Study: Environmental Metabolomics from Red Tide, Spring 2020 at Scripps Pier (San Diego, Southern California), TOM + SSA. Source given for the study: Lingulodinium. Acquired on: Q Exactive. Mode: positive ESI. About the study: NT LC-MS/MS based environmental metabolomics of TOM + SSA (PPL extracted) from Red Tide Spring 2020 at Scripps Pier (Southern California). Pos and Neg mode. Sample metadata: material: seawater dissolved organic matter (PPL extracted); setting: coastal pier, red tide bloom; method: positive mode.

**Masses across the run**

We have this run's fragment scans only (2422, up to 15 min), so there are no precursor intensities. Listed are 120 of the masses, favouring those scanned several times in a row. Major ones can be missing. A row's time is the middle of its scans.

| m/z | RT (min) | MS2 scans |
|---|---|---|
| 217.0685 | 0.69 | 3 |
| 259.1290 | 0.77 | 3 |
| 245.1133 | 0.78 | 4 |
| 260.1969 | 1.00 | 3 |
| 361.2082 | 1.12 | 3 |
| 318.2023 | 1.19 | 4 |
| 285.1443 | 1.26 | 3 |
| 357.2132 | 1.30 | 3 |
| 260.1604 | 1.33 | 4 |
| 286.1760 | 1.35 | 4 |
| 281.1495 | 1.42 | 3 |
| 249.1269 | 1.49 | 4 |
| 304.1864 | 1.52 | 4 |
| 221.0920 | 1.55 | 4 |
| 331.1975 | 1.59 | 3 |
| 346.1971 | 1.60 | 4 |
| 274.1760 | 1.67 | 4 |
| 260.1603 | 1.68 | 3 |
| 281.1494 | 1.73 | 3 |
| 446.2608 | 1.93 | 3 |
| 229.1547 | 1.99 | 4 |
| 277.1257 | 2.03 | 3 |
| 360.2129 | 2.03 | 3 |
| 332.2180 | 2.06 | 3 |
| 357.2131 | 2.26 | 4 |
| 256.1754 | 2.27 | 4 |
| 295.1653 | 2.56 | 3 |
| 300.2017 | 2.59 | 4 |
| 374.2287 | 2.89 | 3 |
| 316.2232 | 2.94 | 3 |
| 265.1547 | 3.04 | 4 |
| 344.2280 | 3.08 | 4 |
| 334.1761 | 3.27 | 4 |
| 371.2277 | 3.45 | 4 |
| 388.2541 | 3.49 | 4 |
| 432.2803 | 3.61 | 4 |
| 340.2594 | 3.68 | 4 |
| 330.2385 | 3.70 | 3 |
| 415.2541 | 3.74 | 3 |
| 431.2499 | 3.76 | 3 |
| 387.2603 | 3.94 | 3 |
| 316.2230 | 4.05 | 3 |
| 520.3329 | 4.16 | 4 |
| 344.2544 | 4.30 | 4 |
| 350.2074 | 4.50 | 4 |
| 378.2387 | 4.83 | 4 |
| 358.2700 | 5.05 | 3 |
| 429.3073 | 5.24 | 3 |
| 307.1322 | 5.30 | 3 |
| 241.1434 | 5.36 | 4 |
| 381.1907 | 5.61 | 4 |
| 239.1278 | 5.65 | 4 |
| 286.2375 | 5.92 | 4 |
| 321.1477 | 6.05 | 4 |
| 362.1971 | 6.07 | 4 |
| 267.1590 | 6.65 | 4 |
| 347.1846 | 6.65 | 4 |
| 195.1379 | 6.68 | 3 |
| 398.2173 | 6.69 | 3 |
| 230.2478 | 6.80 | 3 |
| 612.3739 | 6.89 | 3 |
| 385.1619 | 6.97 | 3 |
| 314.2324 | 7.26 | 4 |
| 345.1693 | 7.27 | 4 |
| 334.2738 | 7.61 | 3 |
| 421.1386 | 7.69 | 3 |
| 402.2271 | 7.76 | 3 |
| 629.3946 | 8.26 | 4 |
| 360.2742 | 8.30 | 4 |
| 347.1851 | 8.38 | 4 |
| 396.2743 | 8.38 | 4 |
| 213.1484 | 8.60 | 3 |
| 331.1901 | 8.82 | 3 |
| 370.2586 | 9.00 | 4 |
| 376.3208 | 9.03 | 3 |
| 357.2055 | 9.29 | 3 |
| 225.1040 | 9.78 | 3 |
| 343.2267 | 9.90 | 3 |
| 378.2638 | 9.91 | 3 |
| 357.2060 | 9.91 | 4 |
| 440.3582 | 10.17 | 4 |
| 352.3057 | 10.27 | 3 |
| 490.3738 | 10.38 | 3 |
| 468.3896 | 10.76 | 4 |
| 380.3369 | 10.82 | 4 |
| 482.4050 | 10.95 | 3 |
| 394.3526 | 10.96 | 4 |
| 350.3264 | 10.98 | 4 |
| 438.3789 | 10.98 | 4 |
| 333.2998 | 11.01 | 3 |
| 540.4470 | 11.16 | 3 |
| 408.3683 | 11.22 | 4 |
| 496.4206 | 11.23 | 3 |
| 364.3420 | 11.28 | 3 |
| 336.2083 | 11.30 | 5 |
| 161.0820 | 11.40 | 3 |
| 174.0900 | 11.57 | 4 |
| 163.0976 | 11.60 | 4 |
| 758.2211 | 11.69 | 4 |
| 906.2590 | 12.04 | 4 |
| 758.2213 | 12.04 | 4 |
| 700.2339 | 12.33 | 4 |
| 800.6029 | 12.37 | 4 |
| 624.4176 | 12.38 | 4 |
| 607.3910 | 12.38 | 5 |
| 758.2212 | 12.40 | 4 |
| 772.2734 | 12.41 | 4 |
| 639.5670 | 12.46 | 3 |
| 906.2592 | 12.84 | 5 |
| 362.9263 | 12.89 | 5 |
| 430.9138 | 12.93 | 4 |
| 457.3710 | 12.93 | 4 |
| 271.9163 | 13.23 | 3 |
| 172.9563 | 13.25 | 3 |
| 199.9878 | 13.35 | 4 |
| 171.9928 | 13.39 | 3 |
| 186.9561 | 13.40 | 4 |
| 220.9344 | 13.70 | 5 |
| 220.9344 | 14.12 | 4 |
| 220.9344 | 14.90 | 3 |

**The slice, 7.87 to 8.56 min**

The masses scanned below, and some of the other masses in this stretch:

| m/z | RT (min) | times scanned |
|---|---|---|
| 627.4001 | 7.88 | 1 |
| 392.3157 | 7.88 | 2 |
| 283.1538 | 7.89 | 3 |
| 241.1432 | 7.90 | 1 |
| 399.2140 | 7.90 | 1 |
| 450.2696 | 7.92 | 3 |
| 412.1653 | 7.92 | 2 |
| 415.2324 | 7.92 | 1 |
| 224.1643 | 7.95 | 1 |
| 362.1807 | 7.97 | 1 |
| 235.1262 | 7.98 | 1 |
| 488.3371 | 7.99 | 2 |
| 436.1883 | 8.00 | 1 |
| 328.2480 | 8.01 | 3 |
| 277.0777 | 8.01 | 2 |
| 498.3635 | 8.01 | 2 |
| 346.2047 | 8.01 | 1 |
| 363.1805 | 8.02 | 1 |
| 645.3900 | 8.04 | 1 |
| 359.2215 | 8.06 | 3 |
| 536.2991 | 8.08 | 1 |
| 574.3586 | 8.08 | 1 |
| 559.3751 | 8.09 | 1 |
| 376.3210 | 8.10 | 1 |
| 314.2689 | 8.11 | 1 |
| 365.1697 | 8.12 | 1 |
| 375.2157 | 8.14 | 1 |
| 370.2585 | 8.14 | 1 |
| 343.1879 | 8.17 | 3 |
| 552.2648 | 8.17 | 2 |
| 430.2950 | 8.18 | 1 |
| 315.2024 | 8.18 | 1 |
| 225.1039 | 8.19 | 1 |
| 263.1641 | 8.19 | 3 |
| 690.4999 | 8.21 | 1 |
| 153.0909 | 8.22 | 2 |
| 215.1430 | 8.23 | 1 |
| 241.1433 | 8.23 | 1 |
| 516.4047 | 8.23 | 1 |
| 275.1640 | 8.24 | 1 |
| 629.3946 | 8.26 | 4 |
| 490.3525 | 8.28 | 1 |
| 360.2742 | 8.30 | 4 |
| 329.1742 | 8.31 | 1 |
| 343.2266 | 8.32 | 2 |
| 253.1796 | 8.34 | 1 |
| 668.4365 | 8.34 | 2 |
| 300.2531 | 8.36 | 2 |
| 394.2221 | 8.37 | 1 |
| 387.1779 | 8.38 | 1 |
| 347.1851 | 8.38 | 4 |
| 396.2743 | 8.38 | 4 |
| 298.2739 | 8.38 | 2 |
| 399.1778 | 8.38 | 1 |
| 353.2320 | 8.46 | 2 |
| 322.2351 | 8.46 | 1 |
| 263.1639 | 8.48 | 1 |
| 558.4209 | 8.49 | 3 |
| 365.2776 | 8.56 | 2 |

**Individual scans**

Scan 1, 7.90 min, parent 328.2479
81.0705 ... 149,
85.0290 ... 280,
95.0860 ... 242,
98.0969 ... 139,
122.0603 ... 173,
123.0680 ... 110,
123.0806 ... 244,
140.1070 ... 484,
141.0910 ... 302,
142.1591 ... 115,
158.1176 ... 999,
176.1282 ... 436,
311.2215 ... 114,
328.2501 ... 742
The ion is C18H34NO4+. Estimated probability 1.00.
Fragment ions: 328.2501 C18H34NO4+ precursor | 311.2215 C18H31O4+ loss of NH3 | 176.1282 C8H18NO3+ loss of C10H16O | 158.1176 C8H16NO2+ loss of C10H18O2 | 142.1591 C9H20N+ loss of C9H14O4 | 141.0910 C8H13O2+ loss of C10H21NO2 | 140.1070 C8H14NO+ loss of C10H20O3 | 123.0806 C8H11O+ | 123.0680 C7H9NO+• | 122.0603 C7H8NO+ | 98.0969 C6H12N+ | 95.0860 C7H11+ | 85.0290 C4H5O2+ | 81.0705 C6H9+

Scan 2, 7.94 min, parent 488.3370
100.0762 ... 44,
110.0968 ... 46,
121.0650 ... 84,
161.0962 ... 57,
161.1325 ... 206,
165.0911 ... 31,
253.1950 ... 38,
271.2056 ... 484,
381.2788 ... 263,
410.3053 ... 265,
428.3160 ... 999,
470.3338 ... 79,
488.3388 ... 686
The ion is C29H46NO5+. Estimated probability 1.00. Class: Steroids and steroid derivatives.
Fragment ions: 488.3388 C29H46NO5+ precursor | 428.3160 C27H42NO3+ loss of C2H4O2 | 410.3053 C27H40NO2+ loss of C2H6O3 | 381.2788 C26H37O2+ loss of C3H9NO3 | 271.2056 C19H27O+ | 161.1325 C12H17+ | 161.0962 C11H13O+ | 121.0650 C8H9O+ | 110.0968 C7H12N+ | 100.0762 C5H10NO+

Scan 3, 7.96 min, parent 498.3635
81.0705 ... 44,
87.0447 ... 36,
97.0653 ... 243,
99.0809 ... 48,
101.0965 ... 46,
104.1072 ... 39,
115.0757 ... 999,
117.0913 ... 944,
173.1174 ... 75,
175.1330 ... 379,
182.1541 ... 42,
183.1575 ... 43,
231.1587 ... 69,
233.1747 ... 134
C24H52NO9+; most likely C24H48O9 as [M+NH4]+. No structure assigned. Estimated probability 0.90.
Fragment ions: 233.1747 C12H25O4+ | 231.1587 C12H23O4+ | 182.1541 C11H20NO+ | 175.1330 C9H19O3+ | 173.1174 C9H17O3+ | 117.0913 C6H13O2+ | 115.0757 C6H11O2+ | 101.0965 C6H13O+ | 99.0809 C6H11O+ | 97.0653 C6H9O+ | 81.0705 C6H9+

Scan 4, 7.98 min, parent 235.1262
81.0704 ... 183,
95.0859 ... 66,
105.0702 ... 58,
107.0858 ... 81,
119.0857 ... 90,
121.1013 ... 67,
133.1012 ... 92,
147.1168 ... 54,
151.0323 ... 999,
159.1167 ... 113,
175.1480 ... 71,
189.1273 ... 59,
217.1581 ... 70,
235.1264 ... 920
Ion formula probably C13H19N2S+. Estimated probability 0.60.
Fragment ions: 235.1264 C13H19N2S+ precursor | 175.1480 C13H19+ loss of N2S | 159.1167 C12H15+ loss of CH4N2S | 151.0323 C7H7N2S+ loss of C6H12 | 147.1168 C11H15+ loss of C2H4N2S | 133.1012 C10H13+ loss of C3H6N2S | 121.1013 C9H13+ loss of C4H6N2S | 119.0857 C9H11+ loss of C4H8N2S | 107.0858 C8H11+ loss of C5H8N2S | 105.0702 C8H9+ loss of C5H10N2S | 95.0859 C7H11+ loss of C6H8N2S | 81.0704 C6H9+ loss of C7H10N2S

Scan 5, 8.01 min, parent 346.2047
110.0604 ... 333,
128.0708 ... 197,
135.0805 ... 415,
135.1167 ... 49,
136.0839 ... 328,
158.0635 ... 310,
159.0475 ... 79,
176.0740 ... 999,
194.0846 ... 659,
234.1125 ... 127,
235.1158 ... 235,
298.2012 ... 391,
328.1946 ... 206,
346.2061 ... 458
Ion formula probably C17H32NO4S+. Estimated probability 0.87.
Fragment ions: 346.2061 C17H32NO4S+ precursor | 328.1946 C17H30NO3S+ loss of H2O | 298.2012 C16H28NO4+ loss of CH4S | 235.1158 C14H19OS+ | 194.0846 C7H16NO3S+ loss of C10H16O | 176.0740 C7H14NO2S+ loss of C10H18O2 | 159.0475 C7H11O2S+ loss of C10H21NO2 | 158.0635 C7H12NOS+ loss of C10H20O3 | 135.1167 C10H15+ | 135.0805 C9H11O+ | 128.0708 C6H10NO2+ | 110.0604 C6H8NO+

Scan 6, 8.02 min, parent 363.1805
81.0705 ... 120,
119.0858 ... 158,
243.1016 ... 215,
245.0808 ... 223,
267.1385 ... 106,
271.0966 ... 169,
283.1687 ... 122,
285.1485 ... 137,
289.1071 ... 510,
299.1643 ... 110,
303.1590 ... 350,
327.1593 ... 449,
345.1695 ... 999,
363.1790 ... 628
C20H27O6+; most likely C20H26O6 as [M+H]+. No structure assigned. Estimated probability 0.84.
Fragment ions: 363.1790 C20H27O6+ precursor | 345.1695 C20H25O5+ loss of H2O | 327.1593 C20H23O4+ loss of 2 H2O | 303.1590 C18H23O4+ loss of C2H4O2 | 299.1643 C19H23O3+ loss of CH2O2 + H2O | 289.1071 C16H17O5+ loss of C4H10O | 285.1485 C18H21O3+ loss of C2H6O3 | 267.1385 C18H19O2+ | 245.0808 C14H13O4+ loss of C6H14O2 | 243.1016 C15H15O3+ loss of C5H12O3 | 119.0858 C9H11+ | 81.0705 C6H9+

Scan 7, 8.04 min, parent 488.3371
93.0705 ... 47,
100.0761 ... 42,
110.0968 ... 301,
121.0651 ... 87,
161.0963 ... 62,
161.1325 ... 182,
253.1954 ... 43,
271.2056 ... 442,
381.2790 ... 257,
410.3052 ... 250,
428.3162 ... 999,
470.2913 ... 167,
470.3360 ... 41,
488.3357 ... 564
C29H46NO5+; most likely C29H45NO5 as [M+H]+. No structure assigned. Estimated probability 0.92. Class: Steroids and steroid derivatives.
Fragment ions: 488.3357 C29H46NO5+ precursor | 428.3162 C27H42NO3+ loss of C2H4O2 | 410.3052 C27H40NO2+ loss of C2H6O3 | 381.2790 C26H37O2+ loss of C3H9NO3 | 271.2056 C19H27O+ | 253.1954 C19H25+ | 161.1325 C12H17+ | 161.0963 C11H13O+ | 121.0651 C8H9O+ | 110.0968 C7H12N+ | 100.0761 C5H10NO+ | 93.0705 C7H9+

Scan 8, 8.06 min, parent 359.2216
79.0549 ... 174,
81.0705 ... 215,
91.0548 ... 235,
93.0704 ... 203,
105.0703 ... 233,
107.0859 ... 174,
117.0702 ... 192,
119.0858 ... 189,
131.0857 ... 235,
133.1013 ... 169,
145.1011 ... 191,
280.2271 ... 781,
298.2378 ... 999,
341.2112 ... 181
The ion is C22H31O4+. Estimated probability 1.00.
Fragment ions: 341.2112 C22H29O3+ loss of H2O | 145.1011 C11H13+ | 133.1013 C10H13+ | 131.0857 C10H11+ | 119.0858 C9H11+ | 117.0702 C9H9+ | 107.0859 C8H11+ | 105.0703 C8H9+ | 93.0704 C7H9+ | 91.0548 C7H7+ | 81.0705 C6H9+ | 79.0549 C6H7+

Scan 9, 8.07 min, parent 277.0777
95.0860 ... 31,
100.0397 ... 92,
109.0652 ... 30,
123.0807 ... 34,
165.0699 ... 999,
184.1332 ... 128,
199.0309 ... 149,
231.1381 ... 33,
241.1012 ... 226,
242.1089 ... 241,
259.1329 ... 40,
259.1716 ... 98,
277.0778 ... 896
[M+H-H2O]+ of C19H15ClO; best candidate, uncertain: (2-Chlorophenyl)diphenylmethanol, OC(c1ccccc1)(c1ccccc1)c1ccccc1Cl. Estimated probability 0.65. Class: Triphenyl compounds.
Fragment ions: 277.0778 C19H14Cl+ precursor | 242.1089 C19H14+• | 241.1012 C19H13+ loss of HCl | 199.0309 C13H8Cl+ loss of C6H6 | 165.0699 C13H9+ loss of C6H5Cl
Chance of each structure for C19H15ClO [M+H-H2O]+: (2-Chlorophenyl)diphenylmethanol, OC(c1ccccc1)(c1ccccc1)c1ccccc1Cl, p=65% | (4-chlorophenyl)-diphenylmethanol, OC(c1ccccc1)(c1ccccc1)c1ccc(Cl)cc1, p=3% | not listed, p=32%

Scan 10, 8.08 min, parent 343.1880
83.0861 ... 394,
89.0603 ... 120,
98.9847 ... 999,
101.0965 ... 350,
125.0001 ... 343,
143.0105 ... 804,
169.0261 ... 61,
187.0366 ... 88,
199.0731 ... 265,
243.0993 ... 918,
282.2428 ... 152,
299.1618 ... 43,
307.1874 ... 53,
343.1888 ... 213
[M+H]+ of C14H31O7P; best candidate, uncertain: bis(2-butoxyethyl) 2-hydroxyethyl phosphate, CCCCOCCOP(=O)(OCCO)OCCOCCCC. Estimated probability 0.63. Class: Organic phosphoric acids and derivatives.
Fragment ions: 343.1888 C14H32O7P+ precursor | 299.1618 C12H28O6P+ loss of C2H4O | 243.0993 C8H20O6P+ loss of C6H12O | 199.0731 C6H16O5P+ loss of C8H16O2 | 187.0366 C4H12O6P+ loss of C10H20O | 169.0261 C4H10O5P+ loss of C10H22O2 | 143.0105 C2H8O5P+ | 125.0001 C2H6O4P+ | 101.0965 C6H13O+ | 98.9847 H4O4P+ | 89.0603 C4H9O2+ | 83.0861 C6H11+
Chance of each structure for C14H31O7P [M+H]+: bis(2-butoxyethyl) 2-hydroxyethyl phosphate, CCCCOCCOP(=O)(OCCO)OCCOCCCC, p=63% | CCCCOCCOCCOP(=O)(O)OCCOCCCC (in silico), p=5% | not listed, p=32%

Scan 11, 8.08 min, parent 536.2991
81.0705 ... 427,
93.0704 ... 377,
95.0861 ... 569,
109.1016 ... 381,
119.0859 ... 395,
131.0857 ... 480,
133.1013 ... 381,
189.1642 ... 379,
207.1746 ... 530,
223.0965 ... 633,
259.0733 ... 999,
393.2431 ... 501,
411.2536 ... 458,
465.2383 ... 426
Fragments with one fitting formula: 133.1013 C10H13+, 131.0857 C10H11+, 119.0859 C9H11+, 109.1016 C8H13+, 95.0861 C7H11+, 93.0704 C7H9+.

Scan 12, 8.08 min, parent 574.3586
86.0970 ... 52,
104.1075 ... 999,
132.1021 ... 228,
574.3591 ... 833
Best formula C29H51NO10 as [M+H]+; not identified further.
Fragment ions: 574.3591 C29H52NO10+ precursor | 132.1021 C6H14NO2+ | 104.1075 C5H14NO+ | 86.0970 C5H12N+

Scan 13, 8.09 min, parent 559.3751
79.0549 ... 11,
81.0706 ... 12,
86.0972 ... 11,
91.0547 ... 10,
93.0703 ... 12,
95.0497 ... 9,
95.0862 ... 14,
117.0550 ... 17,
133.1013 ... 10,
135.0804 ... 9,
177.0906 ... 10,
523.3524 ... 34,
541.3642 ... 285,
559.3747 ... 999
Ion formula probably C32H51N2O6+. Estimated probability 0.71.
Fragment ions: 559.3747 C32H51N2O6+ precursor | 541.3642 C32H49N2O5+ loss of H2O | 523.3524 C32H47N2O4+ loss of 2 H2O | 117.0550 C5H9O3+ | 95.0862 C7H11+ | 93.0703 C7H9+ | 81.0706 C6H9+

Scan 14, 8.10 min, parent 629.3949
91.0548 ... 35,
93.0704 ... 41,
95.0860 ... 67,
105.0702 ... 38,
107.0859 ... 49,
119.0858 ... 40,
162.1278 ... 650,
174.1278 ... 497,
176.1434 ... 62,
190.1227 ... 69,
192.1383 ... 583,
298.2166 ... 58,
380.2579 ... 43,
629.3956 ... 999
Fragments with one fitting formula: 174.1278 C12H16N+, 162.1278 C11H16N+, 119.0858 C9H11+, 107.0859 C8H11+, 105.0702 C8H9+, 95.0860 C7H11+, 93.0704 C7H9+, 91.0548 C7H7+. Formula candidates: C39H53N2O5+ 0.41.

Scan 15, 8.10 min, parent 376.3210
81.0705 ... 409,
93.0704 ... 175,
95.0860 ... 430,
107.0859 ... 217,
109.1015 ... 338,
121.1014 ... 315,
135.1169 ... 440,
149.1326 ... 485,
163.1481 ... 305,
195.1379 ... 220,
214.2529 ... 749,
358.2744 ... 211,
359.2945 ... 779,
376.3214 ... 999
C24H42NO2+; most likely C24H41NO2 as [M+H]+. No structure assigned. Estimated probability 0.86. Class: Steroids and steroid derivatives.
Fragment ions: 376.3214 C24H42NO2+ precursor | 359.2945 C24H39O2+ loss of NH3 | 214.2529 C14H32N+ loss of C10H10O2 | 195.1379 C12H19O2+ loss of C12H23N | 163.1481 C12H19+ | 149.1326 C11H17+ | 135.1169 C10H15+ | 121.1014 C9H13+ | 109.1015 C8H13+ | 107.0859 C8H11+ | 95.0860 C7H11+ | 93.0704 C7H9+ | 81.0705 C6H9+
Chance of each structure for C24H41NO2 [M+H]+: CC(CCC(=O)O)C1CCC2C3CCC4CC(N)CCC4(C)C3CCC12C (in silico), p=11% | CC(CCC(=O)O)C1C(N)CC2C3CCC4CCCCC4(C)C3CCC21C, p=4% | CC(C(N)CC(=O)O)C1CCC2C3CCC4CCCCC4(C)C3CCC12C, p=3% | CC(CCC(=O)ON)C1CCC2C3CCC4CCCCC4(C)C3CCC12C, p=3% | not listed, p=79%

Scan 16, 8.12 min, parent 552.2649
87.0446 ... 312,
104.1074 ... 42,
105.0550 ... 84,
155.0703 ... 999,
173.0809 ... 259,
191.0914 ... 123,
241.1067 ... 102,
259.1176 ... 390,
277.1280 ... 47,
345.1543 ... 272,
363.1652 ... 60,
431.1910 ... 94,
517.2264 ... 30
[M+NH4]+ of C24H38O13, probably CC(O)CC(=O)OC(C)CC(=O)OC(C)CC(=O)OC(C)CC(=O)OC(C)CC(=O)OC(C)CC(=O)O. Estimated probability 0.76. Class: Carboxylic acids and derivatives.
Fragment ions: 431.1910 C20H31O10+ loss of C4H11NO3 | 363.1652 C16H27O9+ loss of C8H15NO4 | 345.1543 C16H25O8+ | 277.1280 C12H21O7+ | 259.1176 C12H19O6+ | 241.1067 C12H17O5+ | 191.0914 C8H15O5+ | 173.0809 C8H13O4+ | 155.0703 C8H11O3+ | 105.0550 C4H9O3+ | 87.0446 C4H7O2+
Chance of each structure for C24H38O13 [M+NH4]+: CC(O)CC(=O)OC(C)CC(=O)OC(C)CC(=O)OC(C)CC(=O)OC(C)CC(=O)OC(C)CC(=O)O, p=76% | not listed, p=24%

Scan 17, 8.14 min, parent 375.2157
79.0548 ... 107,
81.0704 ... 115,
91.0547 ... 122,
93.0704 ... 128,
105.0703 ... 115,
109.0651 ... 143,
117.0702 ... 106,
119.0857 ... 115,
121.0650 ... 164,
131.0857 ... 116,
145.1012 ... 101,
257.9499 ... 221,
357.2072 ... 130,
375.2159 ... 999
The ion is C22H31O5+. Estimated probability 0.99.
Fragment ions: 375.2159 C22H31O5+ precursor | 357.2072 C22H29O4+ loss of H2O | 145.1012 C11H13+ | 131.0857 C10H11+ | 121.0650 C8H9O+ | 119.0857 C9H11+ | 117.0702 C9H9+ | 109.0651 C7H9O+ | 105.0703 C8H9+ | 93.0704 C7H9+ | 91.0547 C7H7+ | 81.0704 C6H9+ | 79.0548 C6H7+

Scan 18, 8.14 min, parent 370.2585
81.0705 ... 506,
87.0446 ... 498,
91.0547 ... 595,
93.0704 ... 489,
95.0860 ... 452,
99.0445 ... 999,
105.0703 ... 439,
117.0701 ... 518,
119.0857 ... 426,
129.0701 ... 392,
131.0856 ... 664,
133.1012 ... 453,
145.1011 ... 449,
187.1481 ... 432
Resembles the [M+NH4]+ spectrum of 7-hydroxy-1,4a-dimethyl-9-oxo-7-propan-2-yl-2,3,4,4b,5,6,10,10a-octahydrophenanthrene-1-carboxylic acid (CC(C)C1(O)C=C2C(=O)CC3C(C)(C(=O)O)CCCC3(C)C2CC1, m/z 352.2482); the precursor differs by +H2O. That gives C20H36NO5+. The scaffold is a hypothesis.
Fragment ions: 145.1011 C11H13+ | 133.1012 C10H13+ | 131.0856 C10H11+ | 129.0701 C10H9+ | 119.0857 C9H11+ | 117.0701 C9H9+ | 105.0703 C8H9+ | 95.0860 C7H11+ | 93.0704 C7H9+ | 91.0547 C7H7+ | 87.0446 C4H7O2+ | 81.0705 C6H9+

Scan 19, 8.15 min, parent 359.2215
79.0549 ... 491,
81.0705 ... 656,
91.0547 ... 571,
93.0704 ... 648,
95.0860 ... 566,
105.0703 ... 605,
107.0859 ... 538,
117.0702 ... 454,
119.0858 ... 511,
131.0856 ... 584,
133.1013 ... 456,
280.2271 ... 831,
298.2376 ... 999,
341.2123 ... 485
The ion is C22H31O4+. Estimated probability 1.00.
Fragment ions: 341.2123 C22H29O3+ loss of H2O | 133.1013 C10H13+ | 131.0856 C10H11+ | 119.0858 C9H11+ | 117.0702 C9H9+ | 107.0859 C8H11+ | 105.0703 C8H9+ | 95.0860 C7H11+ | 93.0704 C7H9+ | 91.0547 C7H7+ | 81.0705 C6H9+ | 79.0549 C6H7+

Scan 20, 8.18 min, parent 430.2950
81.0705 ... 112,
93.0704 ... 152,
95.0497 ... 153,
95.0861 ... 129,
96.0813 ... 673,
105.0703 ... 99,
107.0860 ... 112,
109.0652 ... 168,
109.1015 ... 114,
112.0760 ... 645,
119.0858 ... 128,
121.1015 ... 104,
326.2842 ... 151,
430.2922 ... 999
Formula candidates: C26H40NO4+ 0.89. Under C26H40NO4+: peaks explained: 326.2842 C23H36N+, 121.1015 C9H13+, 119.0858 C9H11+, 112.0760 C6H10NO+, 109.1015 C8H13+, 109.0652 C7H9O+, 107.0860 C8H11+, 105.0703 C8H9+, 96.0813 C6H10N+, 95.0861 C7H11+, 95.0497 C6H7O+, 93.0704 C7H9+, 81.0705 C6H9+. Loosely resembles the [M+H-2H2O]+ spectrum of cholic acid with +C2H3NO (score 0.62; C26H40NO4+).

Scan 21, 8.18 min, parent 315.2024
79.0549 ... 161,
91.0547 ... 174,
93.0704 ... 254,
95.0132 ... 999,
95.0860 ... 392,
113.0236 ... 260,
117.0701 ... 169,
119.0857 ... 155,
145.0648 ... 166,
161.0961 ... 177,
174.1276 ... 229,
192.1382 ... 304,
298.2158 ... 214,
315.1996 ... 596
Fragments with one fitting formula: 174.1276 C12H16N+, 113.0236 C5H5O3+, 95.0860 C7H11+, 95.0132 C5H3O2+, 93.0704 C7H9+, 91.0547 C7H7+. Formula candidates: C14H27N4O4+ 0.38.

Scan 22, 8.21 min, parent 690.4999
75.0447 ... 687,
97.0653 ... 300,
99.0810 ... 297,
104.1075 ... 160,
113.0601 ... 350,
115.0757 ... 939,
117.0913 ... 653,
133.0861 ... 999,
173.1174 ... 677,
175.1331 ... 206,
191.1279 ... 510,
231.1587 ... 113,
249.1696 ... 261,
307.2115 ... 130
C33H72NO13+; most likely C33H68O13 as [M+NH4]+. No structure assigned. Estimated probability 0.83.
Fragment ions: 307.2115 C15H31O6+ | 249.1696 C12H25O5+ | 231.1587 C12H23O4+ | 191.1279 C9H19O4+ | 175.1331 C9H19O3+ | 173.1174 C9H17O3+ | 133.0861 C6H13O3+ | 117.0913 C6H13O2+ | 115.0757 C6H11O2+ | 113.0601 C6H9O2+ | 99.0810 C6H11O+ | 97.0653 C6H9O+ | 75.0447 C3H7O2+

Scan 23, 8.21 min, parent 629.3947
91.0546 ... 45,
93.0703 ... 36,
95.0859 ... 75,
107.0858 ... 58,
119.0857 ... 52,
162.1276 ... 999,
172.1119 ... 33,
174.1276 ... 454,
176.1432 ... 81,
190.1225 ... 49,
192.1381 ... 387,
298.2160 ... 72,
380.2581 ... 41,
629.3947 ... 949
Fragments with one fitting formula: 174.1276 C12H16N+, 162.1276 C11H16N+, 119.0857 C9H11+, 107.0858 C8H11+, 95.0859 C7H11+. Formula candidates: C39H53N2O5+ 0.44.

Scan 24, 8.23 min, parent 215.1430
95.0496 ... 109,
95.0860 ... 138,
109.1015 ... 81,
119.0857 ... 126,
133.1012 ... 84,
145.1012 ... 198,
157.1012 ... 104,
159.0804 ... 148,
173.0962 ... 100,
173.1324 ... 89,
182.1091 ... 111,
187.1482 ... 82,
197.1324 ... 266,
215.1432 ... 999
The ion is C15H19O+. Estimated probability 1.00. Class: Prenol lipids.
Fragment ions: 215.1432 C15H19O+ precursor | 197.1324 C15H17+ loss of H2O | 187.1482 C14H19+ loss of CO | 182.1091 C14H14+• | 173.1324 C13H17+ loss of C2H2O | 173.0962 C12H13O+ loss of C3H6 | 159.0804 C11H11O+ loss of C4H8 | 157.1012 C12H13+ loss of C3H6O | 145.1012 C11H13+ loss of C4H6O | 133.1012 C10H13+ loss of C5H6O | 119.0857 C9H11+ loss of C6H8O | 109.1015 C8H13+ loss of C7H6O | 95.0860 C7H11+ loss of C8H8O | 95.0496 C6H7O+ loss of C9H12

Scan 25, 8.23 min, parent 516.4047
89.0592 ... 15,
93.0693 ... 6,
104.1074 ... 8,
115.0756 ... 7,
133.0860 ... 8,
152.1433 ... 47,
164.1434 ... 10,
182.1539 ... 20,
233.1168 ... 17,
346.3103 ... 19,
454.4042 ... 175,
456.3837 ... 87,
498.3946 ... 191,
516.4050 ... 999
The ion is C32H54NO4+. Estimated probability 0.98.
Fragment ions: 516.4050 C32H54NO4+ precursor | 498.3946 C32H52NO3+ loss of H2O | 456.3837 C30H50NO2+ loss of C2H4O2 | 454.4042 C31H52NO+ loss of CH2O3 | 346.3103 C23H40NO+ loss of C9H14O3 | 233.1168 C14H17O3+ | 182.1539 C11H20NO+ | 164.1434 C11H18N+ | 152.1433 C10H18N+ | 104.1074 C5H14NO+

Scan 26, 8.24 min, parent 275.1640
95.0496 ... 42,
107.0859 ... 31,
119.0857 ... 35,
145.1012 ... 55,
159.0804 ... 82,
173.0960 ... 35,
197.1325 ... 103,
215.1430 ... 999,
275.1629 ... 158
The ion is C17H23O3+. Estimated probability 1.00.
Fragment ions: 275.1629 C17H23O3+ precursor | 215.1430 C15H19O+ loss of C2H4O2 | 197.1325 C15H17+ loss of C2H6O3 | 159.0804 C11H11O+ loss of C6H12O2 | 145.1012 C11H13+ loss of C6H10O3 | 95.0496 C6H7O+ loss of C11H16O2

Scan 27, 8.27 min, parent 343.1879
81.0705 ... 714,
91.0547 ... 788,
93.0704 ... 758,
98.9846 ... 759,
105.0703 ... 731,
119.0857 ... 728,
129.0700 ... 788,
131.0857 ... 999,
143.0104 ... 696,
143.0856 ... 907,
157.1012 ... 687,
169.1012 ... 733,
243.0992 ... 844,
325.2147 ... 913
[M+H]+ of C14H31O7P; a weak lead is bis(2-butoxyethyl) 2-hydroxyethyl phosphate, CCCCOCCOP(=O)(OCCO)OCCOCCCC or something close to it. A better scan would help confirm this. Estimated probability 0.50.
Fragment ions: 243.0992 C8H20O6P+ loss of C6H12O | 169.1012 C13H13+ | 157.1012 C12H13+ | 143.0856 C11H11+ | 143.0104 C2H8O5P+ | 131.0857 C10H11+ | 129.0700 C10H9+ | 119.0857 C9H11+ | 105.0703 C8H9+ | 98.9846 H4O4P+ | 93.0704 C7H9+ | 91.0547 C7H7+ | 81.0705 C6H9+
Chance of each structure for C14H31O7P [M+H]+: bis(2-butoxyethyl) 2-hydroxyethyl phosphate, CCCCOCCOP(=O)(OCCO)OCCOCCCC, p=16% | not listed, p=84%

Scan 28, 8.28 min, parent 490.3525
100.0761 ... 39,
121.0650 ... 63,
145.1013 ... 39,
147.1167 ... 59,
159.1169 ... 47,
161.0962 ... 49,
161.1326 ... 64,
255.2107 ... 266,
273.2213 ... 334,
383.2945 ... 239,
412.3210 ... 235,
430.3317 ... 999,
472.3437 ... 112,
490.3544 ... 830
The ion is C29H48NO5+. Estimated probability 0.99. Class: Steroids and steroid derivatives.
Fragment ions: 490.3544 C29H48NO5+ precursor | 472.3437 C29H46NO4+ loss of H2O | 430.3317 C27H44NO3+ loss of C2H4O2 | 412.3210 C27H42NO2+ loss of C2H6O3 | 383.2945 C26H39O2+ loss of C3H9NO3 | 273.2213 C19H29O+ | 255.2107 C19H27+ | 161.1326 C12H17+ | 161.0962 C11H13O+ | 159.1169 C12H15+ | 147.1167 C11H15+ | 121.0650 C8H9O+

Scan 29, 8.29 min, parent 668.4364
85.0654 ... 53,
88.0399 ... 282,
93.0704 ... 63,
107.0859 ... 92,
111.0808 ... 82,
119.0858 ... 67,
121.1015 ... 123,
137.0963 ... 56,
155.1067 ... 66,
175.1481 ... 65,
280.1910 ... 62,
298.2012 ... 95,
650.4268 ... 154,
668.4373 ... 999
The ion is C36H62NO10+. Estimated probability 0.99.
Fragment ions: 668.4373 C36H62NO10+ precursor | 650.4268 C36H60NO9+ loss of H2O | 298.2012 C16H28NO4+ | 280.1910 C16H26NO3+ | 175.1481 C13H19+ | 155.1067 C9H15O2+ | 137.0963 C9H13O+ | 121.1015 C9H13+ | 119.0858 C9H11+ | 111.0808 C7H11O+ | 107.0859 C8H11+ | 93.0704 C7H9+ | 88.0399 C3H6NO2+ | 85.0654 C5H9O+

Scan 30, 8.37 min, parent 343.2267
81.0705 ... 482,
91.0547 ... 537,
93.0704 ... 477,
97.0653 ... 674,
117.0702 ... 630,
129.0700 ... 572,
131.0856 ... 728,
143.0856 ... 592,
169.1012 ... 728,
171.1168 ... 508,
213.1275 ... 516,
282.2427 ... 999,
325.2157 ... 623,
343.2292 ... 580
The ion is C22H31O3+. Estimated probability 1.00.
Fragment ions: 343.2292 C22H31O3+ precursor | 213.1275 C15H17O+ loss of C7H14O2 | 171.1168 C13H15+ loss of C9H16O3 | 169.1012 C13H13+ loss of C9H18O3 | 143.0856 C11H11+ | 131.0856 C10H11+ | 129.0700 C10H9+ | 117.0702 C9H9+ | 97.0653 C6H9O+ | 93.0704 C7H9+ | 91.0547 C7H7+ | 81.0705 C6H9+
Chance of each structure for C22H32O4 [M+H-H2O]+: Iloprost, CC#CCC(C)C(O)C=CC1C(O)CC2CC(=CCCCC(=O)O)CC21, p=8% | not listed, p=92%

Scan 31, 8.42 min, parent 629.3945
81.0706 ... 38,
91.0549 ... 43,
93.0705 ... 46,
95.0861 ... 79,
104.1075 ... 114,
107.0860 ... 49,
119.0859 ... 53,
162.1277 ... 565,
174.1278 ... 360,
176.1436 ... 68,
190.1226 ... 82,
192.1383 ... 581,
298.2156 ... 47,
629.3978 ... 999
Fragments with one fitting formula: 174.1278 C12H16N+, 162.1277 C11H16N+, 119.0859 C9H11+, 107.0860 C8H11+, 104.1075 C5H14NO+, 95.0861 C7H11+, 93.0705 C7H9+, 91.0549 C7H7+. Formula candidates: C39H53N2O5+ 0.46.

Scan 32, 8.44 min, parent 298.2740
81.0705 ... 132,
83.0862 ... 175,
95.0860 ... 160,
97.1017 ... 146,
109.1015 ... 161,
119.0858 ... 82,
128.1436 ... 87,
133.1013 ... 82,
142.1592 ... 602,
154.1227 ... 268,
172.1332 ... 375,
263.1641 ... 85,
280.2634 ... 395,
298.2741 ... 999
[M+H]+ of C18H35NO2; a weak lead is 8-(3-octylaziridin-2-yl)octanoic acid, CCCCCCCCC1NC1CCCCCCCC(=O)O or something close to it. Estimated probability 0.50.
Fragment ions: 298.2741 C18H36NO2+ precursor | 280.2634 C18H34NO+ loss of H2O | 172.1332 C9H18NO2+ loss of C9H18 | 154.1227 C9H16NO+ loss of C9H20O | 142.1592 C9H20N+ loss of C9H16O2 | 133.1013 C10H13+ | 128.1436 C8H18N+ loss of C10H18O2 | 119.0858 C9H11+ | 109.1015 C8H13+ loss of C10H23NO2 | 97.1017 C7H13+ | 95.0860 C7H11+ | 83.0862 C6H11+ | 81.0705 C6H9+
Chance of each structure for C18H35NO2 [M+H]+: 8-(3-octylaziridin-2-yl)octanoic acid, CCCCCCCCC1NC1CCCCCCCC(=O)O, p=34% | not listed, p=66%

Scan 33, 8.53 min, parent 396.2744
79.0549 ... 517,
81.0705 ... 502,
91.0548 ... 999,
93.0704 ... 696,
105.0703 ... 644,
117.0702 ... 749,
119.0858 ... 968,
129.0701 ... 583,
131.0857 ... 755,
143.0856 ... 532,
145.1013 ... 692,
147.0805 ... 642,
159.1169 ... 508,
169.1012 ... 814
C22H38NO5+; most likely C22H34O5 as [M+NH4]+. No structure assigned. Estimated probability 0.89.
Fragment ions: 169.1012 C13H13+ | 159.1169 C12H15+ | 147.0805 C10H11O+ | 145.1013 C11H13+ | 143.0856 C11H11+ | 131.0857 C10H11+ | 129.0701 C10H9+ | 119.0858 C9H11+ | 117.0702 C9H9+ | 105.0703 C8H9+ | 93.0704 C7H9+ | 91.0548 C7H7+ | 81.0705 C6H9+ | 79.0549 C6H7+

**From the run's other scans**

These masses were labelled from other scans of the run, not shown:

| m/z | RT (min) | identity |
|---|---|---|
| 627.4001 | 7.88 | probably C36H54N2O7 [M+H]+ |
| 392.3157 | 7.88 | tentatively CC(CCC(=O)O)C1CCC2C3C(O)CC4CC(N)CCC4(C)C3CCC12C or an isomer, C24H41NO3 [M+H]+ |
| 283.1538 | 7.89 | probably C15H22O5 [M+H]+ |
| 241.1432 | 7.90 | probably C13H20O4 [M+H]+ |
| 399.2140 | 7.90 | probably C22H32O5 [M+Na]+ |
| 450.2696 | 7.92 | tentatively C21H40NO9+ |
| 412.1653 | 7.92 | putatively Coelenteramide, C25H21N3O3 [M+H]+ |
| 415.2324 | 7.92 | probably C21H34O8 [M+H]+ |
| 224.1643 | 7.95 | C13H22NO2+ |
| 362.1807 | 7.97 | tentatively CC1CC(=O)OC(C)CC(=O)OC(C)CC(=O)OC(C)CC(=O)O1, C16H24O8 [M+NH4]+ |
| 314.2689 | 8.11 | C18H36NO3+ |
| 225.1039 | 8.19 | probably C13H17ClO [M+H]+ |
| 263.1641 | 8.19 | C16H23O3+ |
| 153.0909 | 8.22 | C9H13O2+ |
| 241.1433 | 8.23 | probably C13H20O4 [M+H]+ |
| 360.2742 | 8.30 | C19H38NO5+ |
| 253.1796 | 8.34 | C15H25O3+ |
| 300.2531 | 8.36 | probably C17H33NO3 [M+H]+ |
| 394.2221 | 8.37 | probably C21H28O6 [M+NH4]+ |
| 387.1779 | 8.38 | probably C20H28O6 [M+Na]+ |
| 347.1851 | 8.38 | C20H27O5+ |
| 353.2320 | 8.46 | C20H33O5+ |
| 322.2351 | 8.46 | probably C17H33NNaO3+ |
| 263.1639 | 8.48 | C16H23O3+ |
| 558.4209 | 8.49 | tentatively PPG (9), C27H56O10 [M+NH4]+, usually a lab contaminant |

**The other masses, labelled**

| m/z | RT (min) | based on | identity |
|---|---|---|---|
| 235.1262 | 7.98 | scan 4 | tentatively C13H19N2S+ |
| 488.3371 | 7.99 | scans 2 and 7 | probably C29H45NO5 [M+H]+ |
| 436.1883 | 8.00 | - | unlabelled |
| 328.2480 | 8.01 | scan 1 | C18H34NO4+ |
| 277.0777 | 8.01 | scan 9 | tentatively (2-Chlorophenyl)diphenylmethanol, C19H15ClO [M+H-H2O]+ |
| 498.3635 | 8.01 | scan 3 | probably C24H48O9 [M+NH4]+ |
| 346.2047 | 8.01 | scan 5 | tentatively C17H32NO4S+ |
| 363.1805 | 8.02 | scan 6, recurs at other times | probably C20H26O6 [M+H]+ (perhaps background, or a peak's tail) |
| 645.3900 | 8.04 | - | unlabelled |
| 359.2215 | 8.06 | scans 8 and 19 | C22H31O4+ |
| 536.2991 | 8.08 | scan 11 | unlabelled |
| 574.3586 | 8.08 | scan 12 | probably C29H51NO10 [M+H]+ |
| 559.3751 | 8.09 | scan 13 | tentatively C32H51N2O6+ |
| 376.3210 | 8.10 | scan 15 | probably C24H41NO2 [M+H]+ |
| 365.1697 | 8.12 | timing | probably [M+Na]+ of the molecule that gives 343.1879 (tentatively bis(2-butoxyethyl) 2-hydroxyethyl phosphate), usually a lab contaminant |
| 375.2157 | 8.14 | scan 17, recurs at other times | C22H31O5+ (perhaps background, or a peak's tail) |
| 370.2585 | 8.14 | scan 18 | C20H36NO5+ |
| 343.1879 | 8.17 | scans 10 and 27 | tentatively bis(2-butoxyethyl) 2-hydroxyethyl phosphate, C14H31O7P [M+H]+, usually a lab contaminant |
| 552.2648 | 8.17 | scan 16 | likely CC(O)CC(=O)OC(C)CC(=O)OC(C)CC(=O)OC(C)CC(=O)OC(C)CC(=O)OC(C)CC(=O)O, C24H38O13 [M+NH4]+, usually a lab contaminant |
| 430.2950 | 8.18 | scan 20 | unlabelled |
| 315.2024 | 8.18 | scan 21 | unlabelled |
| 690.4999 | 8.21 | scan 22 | probably C33H68O13 [M+NH4]+ |
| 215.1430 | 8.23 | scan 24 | C15H19O+ |
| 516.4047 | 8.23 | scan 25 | C32H54NO4+ |
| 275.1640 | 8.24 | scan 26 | C17H23O3+ |
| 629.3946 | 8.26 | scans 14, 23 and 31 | unlabelled |
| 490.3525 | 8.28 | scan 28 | C29H48NO5+ |
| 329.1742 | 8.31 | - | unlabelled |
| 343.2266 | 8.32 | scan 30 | C22H31O3+ |
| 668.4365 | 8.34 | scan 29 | C36H62NO10+ |
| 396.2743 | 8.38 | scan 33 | probably C22H34O5 [M+NH4]+ |
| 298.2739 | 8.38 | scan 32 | tentatively 8-(3-octylaziridin-2-yl)octanoic acid or an isomer, C18H35NO2 [M+H]+ |
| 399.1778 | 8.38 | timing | probably [M+Na]+ of the molecule that gives 394.2221 (C21H28O6) |
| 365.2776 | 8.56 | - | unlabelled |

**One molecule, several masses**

- At 8.17 min, 2 masses probably come from one molecule, tentatively bis(2-butoxyethyl) 2-hydroxyethyl phosphate (C14H31O7P), usually a lab contaminant: 343.1879 [M+H]+ and 365.1697 [M+Na]+.
- At 8.37 min, 2 masses probably come from one molecule, C21H28O6: 394.2221 [M+NH4]+ and 399.1778 [M+Na]+.